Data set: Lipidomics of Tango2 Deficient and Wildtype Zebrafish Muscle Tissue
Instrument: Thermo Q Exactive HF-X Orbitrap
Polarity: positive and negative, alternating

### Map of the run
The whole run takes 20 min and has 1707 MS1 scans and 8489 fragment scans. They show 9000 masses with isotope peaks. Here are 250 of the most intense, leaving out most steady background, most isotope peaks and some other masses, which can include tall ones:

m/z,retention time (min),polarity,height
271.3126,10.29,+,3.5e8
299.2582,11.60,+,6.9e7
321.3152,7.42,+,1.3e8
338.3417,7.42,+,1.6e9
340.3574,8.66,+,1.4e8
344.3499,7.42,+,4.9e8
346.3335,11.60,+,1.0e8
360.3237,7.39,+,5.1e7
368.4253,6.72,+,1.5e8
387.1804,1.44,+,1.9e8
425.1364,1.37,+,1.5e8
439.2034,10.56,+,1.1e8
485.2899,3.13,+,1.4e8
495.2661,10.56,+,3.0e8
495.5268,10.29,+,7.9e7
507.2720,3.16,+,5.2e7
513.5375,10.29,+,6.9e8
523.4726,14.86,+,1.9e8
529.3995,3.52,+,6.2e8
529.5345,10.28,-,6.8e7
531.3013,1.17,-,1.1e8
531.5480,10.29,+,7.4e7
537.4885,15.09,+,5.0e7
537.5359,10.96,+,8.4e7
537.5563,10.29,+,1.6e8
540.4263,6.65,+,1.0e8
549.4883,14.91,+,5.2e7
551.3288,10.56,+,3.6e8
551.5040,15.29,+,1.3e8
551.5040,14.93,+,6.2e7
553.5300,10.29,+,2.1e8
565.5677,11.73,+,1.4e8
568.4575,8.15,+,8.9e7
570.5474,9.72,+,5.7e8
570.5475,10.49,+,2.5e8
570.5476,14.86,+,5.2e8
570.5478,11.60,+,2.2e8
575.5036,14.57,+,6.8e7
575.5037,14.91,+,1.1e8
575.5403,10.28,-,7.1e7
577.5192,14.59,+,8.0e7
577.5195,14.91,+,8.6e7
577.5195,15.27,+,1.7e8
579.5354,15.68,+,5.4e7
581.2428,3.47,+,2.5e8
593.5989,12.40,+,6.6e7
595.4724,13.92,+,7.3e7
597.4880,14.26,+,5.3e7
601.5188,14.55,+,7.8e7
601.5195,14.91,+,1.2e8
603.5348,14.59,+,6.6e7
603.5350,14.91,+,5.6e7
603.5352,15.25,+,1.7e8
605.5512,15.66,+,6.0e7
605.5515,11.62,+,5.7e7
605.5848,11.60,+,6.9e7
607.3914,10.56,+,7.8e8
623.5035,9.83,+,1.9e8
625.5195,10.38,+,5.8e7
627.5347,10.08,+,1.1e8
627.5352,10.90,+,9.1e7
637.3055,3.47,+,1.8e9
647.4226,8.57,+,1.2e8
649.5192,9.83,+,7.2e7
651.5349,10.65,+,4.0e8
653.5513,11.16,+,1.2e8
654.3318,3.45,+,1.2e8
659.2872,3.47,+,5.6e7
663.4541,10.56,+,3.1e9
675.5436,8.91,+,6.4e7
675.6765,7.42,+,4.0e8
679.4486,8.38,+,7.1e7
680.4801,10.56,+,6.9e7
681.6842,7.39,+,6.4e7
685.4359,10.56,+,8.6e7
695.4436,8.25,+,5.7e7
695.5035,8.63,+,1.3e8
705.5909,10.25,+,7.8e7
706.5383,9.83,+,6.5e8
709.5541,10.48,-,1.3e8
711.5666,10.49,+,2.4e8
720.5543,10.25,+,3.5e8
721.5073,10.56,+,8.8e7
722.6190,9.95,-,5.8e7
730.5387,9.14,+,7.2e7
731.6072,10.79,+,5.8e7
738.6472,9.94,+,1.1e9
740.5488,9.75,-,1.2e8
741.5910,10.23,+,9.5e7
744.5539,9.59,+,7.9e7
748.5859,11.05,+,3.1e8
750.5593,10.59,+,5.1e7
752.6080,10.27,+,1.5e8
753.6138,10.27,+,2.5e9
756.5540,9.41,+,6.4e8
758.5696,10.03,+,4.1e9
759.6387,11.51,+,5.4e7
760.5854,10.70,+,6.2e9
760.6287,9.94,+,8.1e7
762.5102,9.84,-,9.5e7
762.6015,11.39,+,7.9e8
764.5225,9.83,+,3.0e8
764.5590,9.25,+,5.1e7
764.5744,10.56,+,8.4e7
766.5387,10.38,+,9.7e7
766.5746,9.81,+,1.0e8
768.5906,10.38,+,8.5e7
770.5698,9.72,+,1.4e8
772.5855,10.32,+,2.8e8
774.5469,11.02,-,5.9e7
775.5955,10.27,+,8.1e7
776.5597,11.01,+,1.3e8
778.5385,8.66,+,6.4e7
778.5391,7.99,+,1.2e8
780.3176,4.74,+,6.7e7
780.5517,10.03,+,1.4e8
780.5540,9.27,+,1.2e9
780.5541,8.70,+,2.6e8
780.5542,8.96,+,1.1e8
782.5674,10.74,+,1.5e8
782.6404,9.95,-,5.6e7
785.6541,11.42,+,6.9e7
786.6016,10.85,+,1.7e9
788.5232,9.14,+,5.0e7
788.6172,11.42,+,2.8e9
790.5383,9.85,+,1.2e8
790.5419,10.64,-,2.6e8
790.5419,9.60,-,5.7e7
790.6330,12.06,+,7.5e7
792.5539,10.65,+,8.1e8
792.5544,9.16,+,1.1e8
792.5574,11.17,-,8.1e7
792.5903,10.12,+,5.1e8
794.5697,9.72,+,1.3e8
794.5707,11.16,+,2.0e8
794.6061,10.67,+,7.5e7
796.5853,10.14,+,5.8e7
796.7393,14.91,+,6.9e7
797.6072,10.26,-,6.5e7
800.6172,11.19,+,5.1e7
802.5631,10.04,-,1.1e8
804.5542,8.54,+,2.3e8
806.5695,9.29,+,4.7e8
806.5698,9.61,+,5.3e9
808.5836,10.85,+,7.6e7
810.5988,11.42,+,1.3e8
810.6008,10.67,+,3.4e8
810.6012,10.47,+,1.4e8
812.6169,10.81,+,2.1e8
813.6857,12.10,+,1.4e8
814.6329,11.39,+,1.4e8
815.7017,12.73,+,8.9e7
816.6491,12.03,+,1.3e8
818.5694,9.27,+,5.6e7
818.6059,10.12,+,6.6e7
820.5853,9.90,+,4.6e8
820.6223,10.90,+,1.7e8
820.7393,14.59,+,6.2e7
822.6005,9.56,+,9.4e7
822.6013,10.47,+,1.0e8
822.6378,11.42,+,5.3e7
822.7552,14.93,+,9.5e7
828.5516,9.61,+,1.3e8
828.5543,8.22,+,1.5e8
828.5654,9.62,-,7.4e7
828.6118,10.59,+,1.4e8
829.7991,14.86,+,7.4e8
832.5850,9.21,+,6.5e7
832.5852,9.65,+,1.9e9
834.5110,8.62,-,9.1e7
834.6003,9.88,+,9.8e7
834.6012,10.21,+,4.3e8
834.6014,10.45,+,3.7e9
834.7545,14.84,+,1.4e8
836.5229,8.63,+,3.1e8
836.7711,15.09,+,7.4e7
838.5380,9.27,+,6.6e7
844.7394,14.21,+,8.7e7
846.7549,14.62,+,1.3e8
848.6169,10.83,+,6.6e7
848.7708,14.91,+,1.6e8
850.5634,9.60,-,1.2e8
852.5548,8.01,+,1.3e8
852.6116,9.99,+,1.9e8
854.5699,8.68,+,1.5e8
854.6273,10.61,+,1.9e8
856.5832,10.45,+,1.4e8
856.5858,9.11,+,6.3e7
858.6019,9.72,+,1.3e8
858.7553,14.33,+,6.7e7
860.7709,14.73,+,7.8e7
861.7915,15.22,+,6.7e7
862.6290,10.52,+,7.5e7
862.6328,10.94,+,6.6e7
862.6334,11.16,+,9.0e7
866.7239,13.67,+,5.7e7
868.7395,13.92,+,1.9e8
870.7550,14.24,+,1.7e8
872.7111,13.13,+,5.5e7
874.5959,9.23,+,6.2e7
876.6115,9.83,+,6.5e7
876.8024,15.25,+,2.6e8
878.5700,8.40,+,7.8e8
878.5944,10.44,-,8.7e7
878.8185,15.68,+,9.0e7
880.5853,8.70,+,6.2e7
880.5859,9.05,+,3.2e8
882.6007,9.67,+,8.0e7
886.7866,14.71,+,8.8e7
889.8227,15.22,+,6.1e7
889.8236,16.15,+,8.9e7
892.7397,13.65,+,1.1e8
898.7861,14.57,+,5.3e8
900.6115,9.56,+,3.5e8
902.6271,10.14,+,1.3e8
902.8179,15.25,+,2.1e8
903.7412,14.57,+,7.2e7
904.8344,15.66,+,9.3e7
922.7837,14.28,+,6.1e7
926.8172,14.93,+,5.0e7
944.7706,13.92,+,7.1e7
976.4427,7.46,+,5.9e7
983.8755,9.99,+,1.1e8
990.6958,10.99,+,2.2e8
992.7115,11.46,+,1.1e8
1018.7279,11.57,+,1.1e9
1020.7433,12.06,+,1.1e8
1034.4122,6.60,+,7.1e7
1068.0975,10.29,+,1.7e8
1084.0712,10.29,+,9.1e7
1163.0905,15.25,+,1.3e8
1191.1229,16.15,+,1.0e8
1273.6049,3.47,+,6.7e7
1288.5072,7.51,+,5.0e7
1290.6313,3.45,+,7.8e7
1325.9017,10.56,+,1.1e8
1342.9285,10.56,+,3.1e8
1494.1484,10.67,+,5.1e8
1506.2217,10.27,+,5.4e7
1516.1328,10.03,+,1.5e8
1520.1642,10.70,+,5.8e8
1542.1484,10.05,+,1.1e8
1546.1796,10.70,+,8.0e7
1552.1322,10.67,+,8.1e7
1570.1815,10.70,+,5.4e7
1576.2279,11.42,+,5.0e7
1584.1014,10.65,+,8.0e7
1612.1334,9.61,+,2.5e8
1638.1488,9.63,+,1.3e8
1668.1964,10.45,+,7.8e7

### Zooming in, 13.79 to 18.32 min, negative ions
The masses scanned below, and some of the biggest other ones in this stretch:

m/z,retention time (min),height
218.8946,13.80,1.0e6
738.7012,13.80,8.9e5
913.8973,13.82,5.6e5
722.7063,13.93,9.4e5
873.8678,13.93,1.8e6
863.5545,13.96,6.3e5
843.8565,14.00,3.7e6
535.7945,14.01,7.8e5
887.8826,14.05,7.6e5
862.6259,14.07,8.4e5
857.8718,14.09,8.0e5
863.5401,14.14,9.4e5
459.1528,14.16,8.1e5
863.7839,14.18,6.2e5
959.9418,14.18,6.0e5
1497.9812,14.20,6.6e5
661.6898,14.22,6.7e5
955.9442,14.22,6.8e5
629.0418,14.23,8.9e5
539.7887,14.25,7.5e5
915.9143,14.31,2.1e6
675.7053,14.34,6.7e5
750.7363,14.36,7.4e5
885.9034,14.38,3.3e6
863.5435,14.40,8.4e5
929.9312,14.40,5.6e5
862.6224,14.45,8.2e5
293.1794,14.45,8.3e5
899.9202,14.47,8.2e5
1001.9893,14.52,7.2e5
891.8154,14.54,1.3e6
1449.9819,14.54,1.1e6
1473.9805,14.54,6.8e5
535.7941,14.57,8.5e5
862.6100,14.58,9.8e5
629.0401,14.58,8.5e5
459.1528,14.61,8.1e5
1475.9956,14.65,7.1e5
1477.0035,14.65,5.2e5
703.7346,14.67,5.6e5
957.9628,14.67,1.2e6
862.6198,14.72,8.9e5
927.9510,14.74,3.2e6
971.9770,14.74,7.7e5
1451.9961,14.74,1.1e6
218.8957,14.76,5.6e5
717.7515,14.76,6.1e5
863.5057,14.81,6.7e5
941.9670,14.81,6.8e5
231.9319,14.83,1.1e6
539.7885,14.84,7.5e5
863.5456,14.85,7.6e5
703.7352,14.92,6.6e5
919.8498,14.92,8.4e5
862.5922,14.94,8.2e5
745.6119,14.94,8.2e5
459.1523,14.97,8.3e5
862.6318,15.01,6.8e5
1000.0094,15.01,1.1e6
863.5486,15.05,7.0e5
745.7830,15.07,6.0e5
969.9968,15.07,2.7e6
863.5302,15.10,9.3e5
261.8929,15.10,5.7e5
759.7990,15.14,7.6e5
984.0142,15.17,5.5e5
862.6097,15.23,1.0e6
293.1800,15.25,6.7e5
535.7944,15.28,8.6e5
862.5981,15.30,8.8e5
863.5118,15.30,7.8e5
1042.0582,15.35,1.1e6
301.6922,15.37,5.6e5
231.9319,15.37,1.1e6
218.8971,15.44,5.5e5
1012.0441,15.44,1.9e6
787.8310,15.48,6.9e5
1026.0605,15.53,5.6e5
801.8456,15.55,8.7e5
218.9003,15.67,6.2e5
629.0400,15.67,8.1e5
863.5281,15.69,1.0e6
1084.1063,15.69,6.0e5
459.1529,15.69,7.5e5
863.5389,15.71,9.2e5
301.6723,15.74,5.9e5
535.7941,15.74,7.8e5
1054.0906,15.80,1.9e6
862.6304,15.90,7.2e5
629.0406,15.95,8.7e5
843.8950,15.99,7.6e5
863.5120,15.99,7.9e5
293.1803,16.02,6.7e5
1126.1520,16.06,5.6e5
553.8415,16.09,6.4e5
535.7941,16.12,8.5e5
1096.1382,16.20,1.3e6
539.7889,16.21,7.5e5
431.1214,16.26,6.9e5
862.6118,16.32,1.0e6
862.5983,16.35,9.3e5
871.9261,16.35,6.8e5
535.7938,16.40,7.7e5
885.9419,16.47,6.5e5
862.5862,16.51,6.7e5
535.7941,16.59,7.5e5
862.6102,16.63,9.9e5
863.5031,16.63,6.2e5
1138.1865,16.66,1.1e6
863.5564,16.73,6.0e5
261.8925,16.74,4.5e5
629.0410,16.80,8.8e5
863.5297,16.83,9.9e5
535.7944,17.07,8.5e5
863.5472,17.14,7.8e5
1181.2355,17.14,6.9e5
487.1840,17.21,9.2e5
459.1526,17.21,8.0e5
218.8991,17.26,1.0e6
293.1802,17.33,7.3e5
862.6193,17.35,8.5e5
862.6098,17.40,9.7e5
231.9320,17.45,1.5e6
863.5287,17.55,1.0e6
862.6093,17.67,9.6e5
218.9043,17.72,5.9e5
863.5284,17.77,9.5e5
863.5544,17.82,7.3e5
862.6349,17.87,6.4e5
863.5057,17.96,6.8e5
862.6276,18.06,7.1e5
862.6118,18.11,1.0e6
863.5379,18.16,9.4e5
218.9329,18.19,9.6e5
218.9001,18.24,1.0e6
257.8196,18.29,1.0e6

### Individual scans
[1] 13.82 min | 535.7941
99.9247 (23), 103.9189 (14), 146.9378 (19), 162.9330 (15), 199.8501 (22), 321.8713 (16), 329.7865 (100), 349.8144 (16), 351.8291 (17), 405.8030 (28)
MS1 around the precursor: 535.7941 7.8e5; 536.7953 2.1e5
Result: Reads as inorganic or metal-containing ion.

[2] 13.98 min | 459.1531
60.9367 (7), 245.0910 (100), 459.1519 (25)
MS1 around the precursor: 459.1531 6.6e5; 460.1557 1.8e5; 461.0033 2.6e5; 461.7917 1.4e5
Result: Tentative formulas, best first: C21H23N4O8-, score 0.30.

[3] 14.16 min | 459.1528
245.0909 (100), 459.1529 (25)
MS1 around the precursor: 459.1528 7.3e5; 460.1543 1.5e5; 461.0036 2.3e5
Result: Tentative formulas, best first: C21H23N4O8-, score 0.34.

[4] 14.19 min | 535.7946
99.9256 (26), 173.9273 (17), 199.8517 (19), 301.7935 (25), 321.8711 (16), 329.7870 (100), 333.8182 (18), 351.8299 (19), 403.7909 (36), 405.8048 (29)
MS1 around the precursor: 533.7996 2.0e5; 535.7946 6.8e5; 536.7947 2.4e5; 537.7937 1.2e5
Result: Reads as inorganic or metal-containing ion.

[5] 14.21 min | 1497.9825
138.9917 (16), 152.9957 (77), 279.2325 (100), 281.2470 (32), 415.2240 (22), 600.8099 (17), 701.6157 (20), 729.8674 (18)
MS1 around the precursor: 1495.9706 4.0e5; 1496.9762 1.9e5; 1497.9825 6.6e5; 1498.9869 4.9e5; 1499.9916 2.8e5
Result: Best ion formula, uncertain: C83H144NaO17P2-. This ion alone may not settle the call.
Annotated peaks:
  415.2240: C19H37NaO6P-
  281.2470: C16H34NaO2-
  279.2325: C16H32NaO2-

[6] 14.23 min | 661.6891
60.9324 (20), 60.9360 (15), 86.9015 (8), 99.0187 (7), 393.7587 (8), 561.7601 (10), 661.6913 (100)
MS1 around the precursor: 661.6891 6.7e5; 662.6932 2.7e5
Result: Reads as inorganic or metal-containing ion.

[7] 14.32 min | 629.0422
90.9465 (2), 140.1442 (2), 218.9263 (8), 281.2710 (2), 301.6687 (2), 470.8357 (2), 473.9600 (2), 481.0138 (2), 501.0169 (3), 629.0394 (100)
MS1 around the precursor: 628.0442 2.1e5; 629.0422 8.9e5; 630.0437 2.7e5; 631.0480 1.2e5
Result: Reads as inorganic or metal-containing ion.

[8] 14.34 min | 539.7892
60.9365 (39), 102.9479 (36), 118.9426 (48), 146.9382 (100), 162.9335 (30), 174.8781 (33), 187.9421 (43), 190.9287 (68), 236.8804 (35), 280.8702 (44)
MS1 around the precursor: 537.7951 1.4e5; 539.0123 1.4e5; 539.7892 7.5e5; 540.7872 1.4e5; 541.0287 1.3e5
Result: Reads as inorganic or metal-containing ion.

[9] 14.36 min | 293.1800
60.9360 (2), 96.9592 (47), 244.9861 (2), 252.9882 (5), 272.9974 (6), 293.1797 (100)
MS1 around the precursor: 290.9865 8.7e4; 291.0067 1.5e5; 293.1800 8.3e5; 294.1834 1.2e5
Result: Ion C14H29O4S-, likely [M-H]- of C14H30O4S; structure open.

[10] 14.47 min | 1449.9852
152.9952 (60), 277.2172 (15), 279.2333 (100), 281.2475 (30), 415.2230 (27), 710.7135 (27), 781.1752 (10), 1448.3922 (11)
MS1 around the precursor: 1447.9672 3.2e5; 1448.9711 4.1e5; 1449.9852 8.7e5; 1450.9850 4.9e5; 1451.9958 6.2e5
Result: Ion C81H143O17P2-, likely [M-H]- of C81H144O17P2; structure open.

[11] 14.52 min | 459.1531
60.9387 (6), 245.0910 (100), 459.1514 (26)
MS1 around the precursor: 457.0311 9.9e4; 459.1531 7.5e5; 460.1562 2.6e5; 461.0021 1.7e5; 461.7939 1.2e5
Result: Tentative formulas, best first: C21H23N4O8-, score 0.30.

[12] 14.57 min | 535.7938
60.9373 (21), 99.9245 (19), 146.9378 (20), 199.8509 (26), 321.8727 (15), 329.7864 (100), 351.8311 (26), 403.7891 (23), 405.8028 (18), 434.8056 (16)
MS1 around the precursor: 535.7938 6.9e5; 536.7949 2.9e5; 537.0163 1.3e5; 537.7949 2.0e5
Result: Reads as inorganic or metal-containing ion.

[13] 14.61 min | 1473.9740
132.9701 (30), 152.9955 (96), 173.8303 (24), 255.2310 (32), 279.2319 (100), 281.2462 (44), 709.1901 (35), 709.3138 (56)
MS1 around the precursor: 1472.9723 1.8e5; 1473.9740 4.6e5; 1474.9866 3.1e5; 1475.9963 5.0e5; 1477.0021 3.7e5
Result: Best ion formula, uncertain: C81H144NaO17P2-. This ion alone may not settle the call.
Annotated peaks:
  279.2319: C16H32NaO2-
  132.9701: C3H2O4P-

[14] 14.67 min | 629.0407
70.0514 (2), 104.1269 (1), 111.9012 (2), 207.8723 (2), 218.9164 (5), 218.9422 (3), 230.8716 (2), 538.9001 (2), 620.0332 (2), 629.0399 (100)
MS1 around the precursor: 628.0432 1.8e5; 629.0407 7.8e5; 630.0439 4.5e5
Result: Reads as inorganic or metal-containing ion.

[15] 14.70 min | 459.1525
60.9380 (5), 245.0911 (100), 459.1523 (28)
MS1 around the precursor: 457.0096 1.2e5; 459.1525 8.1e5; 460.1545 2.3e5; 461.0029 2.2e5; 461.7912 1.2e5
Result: Tentative formulas, best first: C21H23N4O8-, score 0.18.

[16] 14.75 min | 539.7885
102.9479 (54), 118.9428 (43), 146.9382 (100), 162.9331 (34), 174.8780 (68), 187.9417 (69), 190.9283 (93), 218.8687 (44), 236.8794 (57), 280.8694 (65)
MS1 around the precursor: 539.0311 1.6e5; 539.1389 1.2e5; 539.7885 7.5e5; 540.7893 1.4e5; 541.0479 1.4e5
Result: Reads as inorganic or metal-containing ion.

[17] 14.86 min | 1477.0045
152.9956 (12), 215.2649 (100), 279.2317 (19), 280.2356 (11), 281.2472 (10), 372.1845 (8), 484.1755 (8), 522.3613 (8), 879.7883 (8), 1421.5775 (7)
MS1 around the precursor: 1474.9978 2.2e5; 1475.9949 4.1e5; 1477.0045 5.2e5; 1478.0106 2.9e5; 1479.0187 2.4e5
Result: Best ion formula, uncertain: C83H145O17P2-. The selected precursor is its M+1 isotope peak.

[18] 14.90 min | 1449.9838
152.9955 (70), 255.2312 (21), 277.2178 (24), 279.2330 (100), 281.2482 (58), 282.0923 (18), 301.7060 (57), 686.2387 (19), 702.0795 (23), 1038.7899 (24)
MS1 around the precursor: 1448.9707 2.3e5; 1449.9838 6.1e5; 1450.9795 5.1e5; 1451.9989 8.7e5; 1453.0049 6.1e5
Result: Ion C81H143O17P2-, likely [M-H]- of C81H144O17P2; structure open.

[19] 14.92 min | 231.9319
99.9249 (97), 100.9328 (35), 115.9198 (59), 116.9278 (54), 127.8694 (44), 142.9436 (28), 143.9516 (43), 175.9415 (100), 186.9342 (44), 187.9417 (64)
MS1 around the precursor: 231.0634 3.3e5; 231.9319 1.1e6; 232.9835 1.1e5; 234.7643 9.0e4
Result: Reads as inorganic or metal-containing ion.

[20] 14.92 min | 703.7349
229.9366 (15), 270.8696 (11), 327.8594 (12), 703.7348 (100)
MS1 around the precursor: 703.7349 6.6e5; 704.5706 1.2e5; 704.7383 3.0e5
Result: Best ion formula, uncertain: C48H95O2-.

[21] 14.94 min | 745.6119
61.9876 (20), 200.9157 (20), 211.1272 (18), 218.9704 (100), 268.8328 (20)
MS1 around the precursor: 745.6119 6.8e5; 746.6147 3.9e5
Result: Tentative formulas, best first: C43H86O7P-, score 0.52.

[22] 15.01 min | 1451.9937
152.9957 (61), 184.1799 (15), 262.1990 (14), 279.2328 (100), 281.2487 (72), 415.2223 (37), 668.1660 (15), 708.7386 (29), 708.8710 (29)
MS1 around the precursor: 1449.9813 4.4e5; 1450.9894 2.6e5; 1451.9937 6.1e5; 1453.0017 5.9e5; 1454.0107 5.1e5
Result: Best ion formula, uncertain: C81H145O17P2-.

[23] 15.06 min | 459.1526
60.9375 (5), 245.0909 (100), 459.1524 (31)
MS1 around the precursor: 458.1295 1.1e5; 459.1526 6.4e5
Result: Tentative formulas, best first: C21H23N4O8-, score 0.24.

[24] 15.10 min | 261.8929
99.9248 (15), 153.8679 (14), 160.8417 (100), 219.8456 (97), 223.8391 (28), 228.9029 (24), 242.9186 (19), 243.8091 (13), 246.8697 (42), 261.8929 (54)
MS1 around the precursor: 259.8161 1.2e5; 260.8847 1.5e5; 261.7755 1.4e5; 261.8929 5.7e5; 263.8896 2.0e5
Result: Reads as inorganic or metal-containing ion.

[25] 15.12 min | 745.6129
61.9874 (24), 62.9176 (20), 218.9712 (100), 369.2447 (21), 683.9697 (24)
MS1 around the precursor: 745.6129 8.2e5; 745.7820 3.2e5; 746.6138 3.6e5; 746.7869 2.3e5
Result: Tentative formulas, best first: C43H86O7P-, score 0.65.

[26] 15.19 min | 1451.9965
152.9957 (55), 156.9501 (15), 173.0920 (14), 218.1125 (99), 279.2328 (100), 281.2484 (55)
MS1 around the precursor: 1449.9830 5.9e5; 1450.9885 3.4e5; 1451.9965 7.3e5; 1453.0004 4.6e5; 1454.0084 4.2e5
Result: Best ion formula, uncertain: C81H145O17P2-.

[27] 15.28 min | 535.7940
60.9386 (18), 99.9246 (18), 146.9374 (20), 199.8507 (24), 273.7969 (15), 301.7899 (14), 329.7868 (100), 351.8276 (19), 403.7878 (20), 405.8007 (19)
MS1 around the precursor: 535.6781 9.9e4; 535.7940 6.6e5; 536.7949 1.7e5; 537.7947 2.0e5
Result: Reads as inorganic or metal-containing ion.

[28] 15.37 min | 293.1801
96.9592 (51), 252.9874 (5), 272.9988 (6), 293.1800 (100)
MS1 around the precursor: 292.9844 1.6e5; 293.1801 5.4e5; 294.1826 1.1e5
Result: Ion C14H29O4S-, likely [M-H]- of C14H30O4S; structure open.

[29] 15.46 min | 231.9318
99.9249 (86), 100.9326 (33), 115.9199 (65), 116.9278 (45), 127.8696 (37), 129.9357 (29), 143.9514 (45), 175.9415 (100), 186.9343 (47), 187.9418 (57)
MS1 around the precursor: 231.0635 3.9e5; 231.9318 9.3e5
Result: Reads as inorganic or metal-containing ion.

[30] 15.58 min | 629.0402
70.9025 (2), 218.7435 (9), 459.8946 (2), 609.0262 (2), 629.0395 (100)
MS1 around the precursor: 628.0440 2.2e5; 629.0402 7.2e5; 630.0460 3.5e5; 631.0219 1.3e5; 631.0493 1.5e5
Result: Reads as inorganic or metal-containing ion.

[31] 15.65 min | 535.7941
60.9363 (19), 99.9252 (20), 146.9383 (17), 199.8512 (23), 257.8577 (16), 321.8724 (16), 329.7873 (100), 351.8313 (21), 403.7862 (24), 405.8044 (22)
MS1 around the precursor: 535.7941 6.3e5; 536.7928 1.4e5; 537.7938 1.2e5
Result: Reads as inorganic or metal-containing ion.

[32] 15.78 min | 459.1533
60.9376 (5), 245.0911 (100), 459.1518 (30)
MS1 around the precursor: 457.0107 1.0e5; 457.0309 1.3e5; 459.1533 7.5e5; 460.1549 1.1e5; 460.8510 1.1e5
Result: Tentative formulas, best first: C21H23N4O8-, score 0.25.

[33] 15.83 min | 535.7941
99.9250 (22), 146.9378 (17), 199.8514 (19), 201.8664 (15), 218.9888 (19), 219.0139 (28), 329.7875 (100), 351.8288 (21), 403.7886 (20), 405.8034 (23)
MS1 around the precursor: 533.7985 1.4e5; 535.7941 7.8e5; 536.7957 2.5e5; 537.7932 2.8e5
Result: Reads as inorganic or metal-containing ion.

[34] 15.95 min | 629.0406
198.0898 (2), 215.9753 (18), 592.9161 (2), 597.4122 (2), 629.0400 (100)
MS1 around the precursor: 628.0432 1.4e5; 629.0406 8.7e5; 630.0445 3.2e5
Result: Reads as inorganic or metal-containing ion.

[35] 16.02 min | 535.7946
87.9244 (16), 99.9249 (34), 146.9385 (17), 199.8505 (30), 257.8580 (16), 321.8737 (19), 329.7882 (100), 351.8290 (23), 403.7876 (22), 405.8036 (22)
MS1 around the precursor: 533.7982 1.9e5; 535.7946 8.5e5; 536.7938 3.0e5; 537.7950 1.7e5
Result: Reads as inorganic or metal-containing ion.

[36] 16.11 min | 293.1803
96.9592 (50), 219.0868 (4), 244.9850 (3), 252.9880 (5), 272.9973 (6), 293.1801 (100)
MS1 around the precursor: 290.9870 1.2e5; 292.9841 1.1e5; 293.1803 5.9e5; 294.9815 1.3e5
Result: Ion C14H29O4S-, likely [M-H]- of C14H30O4S; structure open.

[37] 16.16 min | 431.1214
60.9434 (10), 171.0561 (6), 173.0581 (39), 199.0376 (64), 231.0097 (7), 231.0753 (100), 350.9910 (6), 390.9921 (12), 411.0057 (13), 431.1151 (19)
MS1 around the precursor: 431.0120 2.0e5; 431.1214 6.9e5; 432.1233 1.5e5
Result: Tentative formulas, best first: C19H19N4O8-, score 0.46.

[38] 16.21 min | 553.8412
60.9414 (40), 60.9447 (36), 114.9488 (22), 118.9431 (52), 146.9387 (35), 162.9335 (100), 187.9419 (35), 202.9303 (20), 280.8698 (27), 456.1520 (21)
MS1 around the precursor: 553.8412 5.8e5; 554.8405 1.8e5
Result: Reads as inorganic or metal-containing ion.

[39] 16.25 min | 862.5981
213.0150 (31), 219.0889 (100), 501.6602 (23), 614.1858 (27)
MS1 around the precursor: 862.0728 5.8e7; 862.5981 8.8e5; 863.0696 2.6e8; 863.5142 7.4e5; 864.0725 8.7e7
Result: Best ion formula, uncertain: C49H85NO9P-. The spectrum may be mixed.
Annotated peaks:
  219.0889: C9H15O6-

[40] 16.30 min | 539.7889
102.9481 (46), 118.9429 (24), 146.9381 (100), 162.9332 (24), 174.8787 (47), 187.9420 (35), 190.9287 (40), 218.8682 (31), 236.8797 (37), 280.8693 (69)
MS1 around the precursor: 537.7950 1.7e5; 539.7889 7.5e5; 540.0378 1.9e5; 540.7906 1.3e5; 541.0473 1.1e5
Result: Reads as inorganic or metal-containing ion.

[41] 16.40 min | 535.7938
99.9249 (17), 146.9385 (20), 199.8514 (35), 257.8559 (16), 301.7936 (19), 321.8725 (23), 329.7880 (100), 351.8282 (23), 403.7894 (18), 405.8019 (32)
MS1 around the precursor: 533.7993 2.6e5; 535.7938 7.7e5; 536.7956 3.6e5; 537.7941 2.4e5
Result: Reads as inorganic or metal-containing ion.

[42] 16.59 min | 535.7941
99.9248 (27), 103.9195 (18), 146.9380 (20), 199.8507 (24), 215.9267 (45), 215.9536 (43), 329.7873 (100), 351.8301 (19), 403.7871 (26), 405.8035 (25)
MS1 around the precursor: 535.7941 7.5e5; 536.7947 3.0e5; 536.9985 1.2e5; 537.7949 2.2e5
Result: Reads as inorganic or metal-containing ion.

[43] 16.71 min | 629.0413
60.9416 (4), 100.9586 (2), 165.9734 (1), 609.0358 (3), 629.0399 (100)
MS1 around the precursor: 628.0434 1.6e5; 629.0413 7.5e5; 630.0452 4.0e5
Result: Reads as inorganic or metal-containing ion.

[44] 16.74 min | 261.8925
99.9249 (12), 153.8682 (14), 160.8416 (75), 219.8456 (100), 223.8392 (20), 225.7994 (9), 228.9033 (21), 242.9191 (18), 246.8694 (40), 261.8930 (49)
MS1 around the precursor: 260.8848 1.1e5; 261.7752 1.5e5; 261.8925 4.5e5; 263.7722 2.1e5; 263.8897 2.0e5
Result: Reads as inorganic or metal-containing ion.

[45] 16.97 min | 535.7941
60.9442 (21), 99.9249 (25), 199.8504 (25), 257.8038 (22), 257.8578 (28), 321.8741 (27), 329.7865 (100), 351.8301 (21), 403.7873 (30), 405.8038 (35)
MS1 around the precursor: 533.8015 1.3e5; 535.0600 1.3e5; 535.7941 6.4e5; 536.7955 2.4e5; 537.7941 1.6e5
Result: Reads as inorganic or metal-containing ion.

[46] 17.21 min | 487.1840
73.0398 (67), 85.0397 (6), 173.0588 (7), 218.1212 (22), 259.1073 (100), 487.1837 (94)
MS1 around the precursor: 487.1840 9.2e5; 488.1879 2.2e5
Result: Unknown.

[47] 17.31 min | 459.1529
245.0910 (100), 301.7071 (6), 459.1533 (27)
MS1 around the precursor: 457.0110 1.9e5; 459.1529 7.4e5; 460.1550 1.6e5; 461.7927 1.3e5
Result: Tentative formulas, best first: C21H23N4O8-, score 0.32.

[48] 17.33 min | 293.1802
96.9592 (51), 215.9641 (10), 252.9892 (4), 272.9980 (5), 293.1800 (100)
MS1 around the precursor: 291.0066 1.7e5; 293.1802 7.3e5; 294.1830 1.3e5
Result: Ion C14H29O4S-, likely [M-H]- of C14H30O4S; structure open.

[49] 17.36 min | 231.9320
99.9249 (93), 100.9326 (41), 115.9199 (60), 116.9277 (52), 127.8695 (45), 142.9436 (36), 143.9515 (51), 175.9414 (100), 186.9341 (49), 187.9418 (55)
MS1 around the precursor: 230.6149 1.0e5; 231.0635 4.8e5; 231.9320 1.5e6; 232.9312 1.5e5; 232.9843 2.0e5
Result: Reads as inorganic or metal-containing ion.

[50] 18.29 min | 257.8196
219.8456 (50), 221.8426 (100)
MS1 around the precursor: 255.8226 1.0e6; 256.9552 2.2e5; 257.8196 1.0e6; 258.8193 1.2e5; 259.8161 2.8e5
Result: Reads as inorganic or metal-containing ion.

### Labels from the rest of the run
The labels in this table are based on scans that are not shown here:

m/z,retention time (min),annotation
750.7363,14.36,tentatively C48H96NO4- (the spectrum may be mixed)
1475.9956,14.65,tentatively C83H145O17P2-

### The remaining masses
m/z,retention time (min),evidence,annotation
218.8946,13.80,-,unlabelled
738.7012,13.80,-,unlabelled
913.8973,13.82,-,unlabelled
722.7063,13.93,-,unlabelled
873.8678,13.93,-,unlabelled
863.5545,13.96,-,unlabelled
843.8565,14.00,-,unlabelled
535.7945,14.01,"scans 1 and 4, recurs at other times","probably an inorganic or metal-containing ion (perhaps background, or a peak's tail)"
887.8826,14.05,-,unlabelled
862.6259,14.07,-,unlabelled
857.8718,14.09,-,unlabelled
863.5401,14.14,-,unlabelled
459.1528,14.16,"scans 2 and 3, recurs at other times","unlabelled (perhaps background, or a peak's tail)"
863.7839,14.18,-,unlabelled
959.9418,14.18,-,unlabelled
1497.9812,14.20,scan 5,tentatively C83H144NaO17P2-
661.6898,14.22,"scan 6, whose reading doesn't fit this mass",unlabelled
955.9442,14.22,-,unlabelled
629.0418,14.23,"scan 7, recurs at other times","probably an inorganic or metal-containing ion (perhaps background, or a peak's tail)"
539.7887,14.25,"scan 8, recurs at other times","probably an inorganic or metal-containing ion (perhaps background, or a peak's tail)"
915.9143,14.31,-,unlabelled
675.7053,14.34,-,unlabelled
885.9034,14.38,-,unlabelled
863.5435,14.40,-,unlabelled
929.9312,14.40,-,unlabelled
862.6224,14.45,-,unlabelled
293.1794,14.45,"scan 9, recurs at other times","probably C14H30O4S [M-H]- (perhaps background, or a peak's tail)"
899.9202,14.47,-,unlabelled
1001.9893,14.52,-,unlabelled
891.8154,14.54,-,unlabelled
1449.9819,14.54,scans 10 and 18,probably C81H144O17P2 [M-H]-
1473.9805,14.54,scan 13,tentatively C81H144NaO17P2-
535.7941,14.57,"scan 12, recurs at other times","probably an inorganic or metal-containing ion (perhaps background, or a peak's tail)"
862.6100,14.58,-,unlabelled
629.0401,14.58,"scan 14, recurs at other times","probably an inorganic or metal-containing ion (perhaps background, or a peak's tail)"
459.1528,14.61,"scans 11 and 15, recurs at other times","unlabelled (perhaps background, or a peak's tail)"
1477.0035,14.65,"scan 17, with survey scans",probably an isotope peak of 1475.9956
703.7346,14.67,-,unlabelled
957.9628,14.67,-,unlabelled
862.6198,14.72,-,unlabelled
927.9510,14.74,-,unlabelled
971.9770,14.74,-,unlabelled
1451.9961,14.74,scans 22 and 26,tentatively C81H145O17P2-
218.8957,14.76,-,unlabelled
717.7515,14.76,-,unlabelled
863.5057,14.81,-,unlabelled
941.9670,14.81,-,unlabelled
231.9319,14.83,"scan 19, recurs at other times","probably an inorganic or metal-containing ion (perhaps background, or a peak's tail)"
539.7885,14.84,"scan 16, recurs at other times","probably an inorganic or metal-containing ion (perhaps background, or a peak's tail)"
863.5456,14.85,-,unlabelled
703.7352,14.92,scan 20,tentatively C48H95O2-
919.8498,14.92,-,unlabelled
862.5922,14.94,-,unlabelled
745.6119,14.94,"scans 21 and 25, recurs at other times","unlabelled (perhaps background, or a peak's tail)"
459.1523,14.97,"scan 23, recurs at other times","unlabelled (perhaps background, or a peak's tail)"
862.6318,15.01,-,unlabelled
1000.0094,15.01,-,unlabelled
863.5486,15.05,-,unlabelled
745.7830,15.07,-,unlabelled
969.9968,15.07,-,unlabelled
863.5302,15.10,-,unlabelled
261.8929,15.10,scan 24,probably an inorganic or metal-containing ion
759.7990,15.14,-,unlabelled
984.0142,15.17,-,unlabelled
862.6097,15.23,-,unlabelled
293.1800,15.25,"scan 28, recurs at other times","probably C14H30O4S [M-H]- (perhaps background, or a peak's tail)"
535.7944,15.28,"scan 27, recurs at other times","probably an inorganic or metal-containing ion (perhaps background, or a peak's tail)"
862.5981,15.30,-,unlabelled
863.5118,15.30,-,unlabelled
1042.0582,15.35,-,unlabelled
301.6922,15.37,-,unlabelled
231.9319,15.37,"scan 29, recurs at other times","probably an inorganic or metal-containing ion (perhaps background, or a peak's tail)"
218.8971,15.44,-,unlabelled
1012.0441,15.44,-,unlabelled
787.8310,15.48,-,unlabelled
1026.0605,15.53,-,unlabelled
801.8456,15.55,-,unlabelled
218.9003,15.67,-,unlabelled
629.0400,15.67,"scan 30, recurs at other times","probably an inorganic or metal-containing ion (perhaps background, or a peak's tail)"
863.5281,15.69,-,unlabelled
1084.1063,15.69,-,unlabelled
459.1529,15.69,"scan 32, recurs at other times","unlabelled (perhaps background, or a peak's tail)"
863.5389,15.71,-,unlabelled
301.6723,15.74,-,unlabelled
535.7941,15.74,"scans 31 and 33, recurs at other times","probably an inorganic or metal-containing ion (perhaps background, or a peak's tail)"
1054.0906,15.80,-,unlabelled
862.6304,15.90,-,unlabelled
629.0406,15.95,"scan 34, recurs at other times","probably an inorganic or metal-containing ion (perhaps background, or a peak's tail)"
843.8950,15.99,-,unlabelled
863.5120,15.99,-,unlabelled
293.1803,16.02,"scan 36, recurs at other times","probably C14H30O4S [M-H]- (perhaps background, or a peak's tail)"
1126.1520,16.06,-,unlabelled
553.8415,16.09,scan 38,probably an inorganic or metal-containing ion
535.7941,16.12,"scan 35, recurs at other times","probably an inorganic or metal-containing ion (perhaps background, or a peak's tail)"
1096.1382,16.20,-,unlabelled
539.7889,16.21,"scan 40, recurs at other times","probably an inorganic or metal-containing ion (perhaps background, or a peak's tail)"
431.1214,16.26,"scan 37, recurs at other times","unlabelled (perhaps background, or a peak's tail)"
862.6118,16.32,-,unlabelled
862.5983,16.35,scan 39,tentatively C49H85NO9P- (the spectrum may be mixed)
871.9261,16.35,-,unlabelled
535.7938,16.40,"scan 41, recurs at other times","probably an inorganic or metal-containing ion (perhaps background, or a peak's tail)"
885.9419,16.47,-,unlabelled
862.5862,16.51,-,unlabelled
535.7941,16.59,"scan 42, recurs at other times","probably an inorganic or metal-containing ion (perhaps background, or a peak's tail)"
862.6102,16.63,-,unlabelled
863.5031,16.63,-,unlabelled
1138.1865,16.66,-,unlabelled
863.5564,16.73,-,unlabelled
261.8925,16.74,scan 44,probably an inorganic or metal-containing ion
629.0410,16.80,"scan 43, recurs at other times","probably an inorganic or metal-containing ion (perhaps background, or a peak's tail)"
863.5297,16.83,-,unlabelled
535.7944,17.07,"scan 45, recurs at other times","probably an inorganic or metal-containing ion (perhaps background, or a peak's tail)"
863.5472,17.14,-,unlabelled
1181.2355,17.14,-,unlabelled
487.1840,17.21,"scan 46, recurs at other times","unlabelled (perhaps background, or a peak's tail)"
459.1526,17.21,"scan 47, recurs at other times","unlabelled (perhaps background, or a peak's tail)"
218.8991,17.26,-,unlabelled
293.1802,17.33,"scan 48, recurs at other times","probably C14H30O4S [M-H]- (perhaps background, or a peak's tail)"
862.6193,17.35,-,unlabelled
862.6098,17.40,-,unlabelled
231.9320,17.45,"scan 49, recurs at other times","probably an inorganic or metal-containing ion (perhaps background, or a peak's tail)"
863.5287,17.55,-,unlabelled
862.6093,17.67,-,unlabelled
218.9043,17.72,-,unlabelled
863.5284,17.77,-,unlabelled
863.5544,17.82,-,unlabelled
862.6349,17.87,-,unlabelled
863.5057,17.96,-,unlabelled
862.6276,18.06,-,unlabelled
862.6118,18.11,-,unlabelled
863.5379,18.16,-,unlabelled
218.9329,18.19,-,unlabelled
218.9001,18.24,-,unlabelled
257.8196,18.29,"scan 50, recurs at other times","probably an inorganic or metal-containing ion (perhaps background, or a peak's tail)"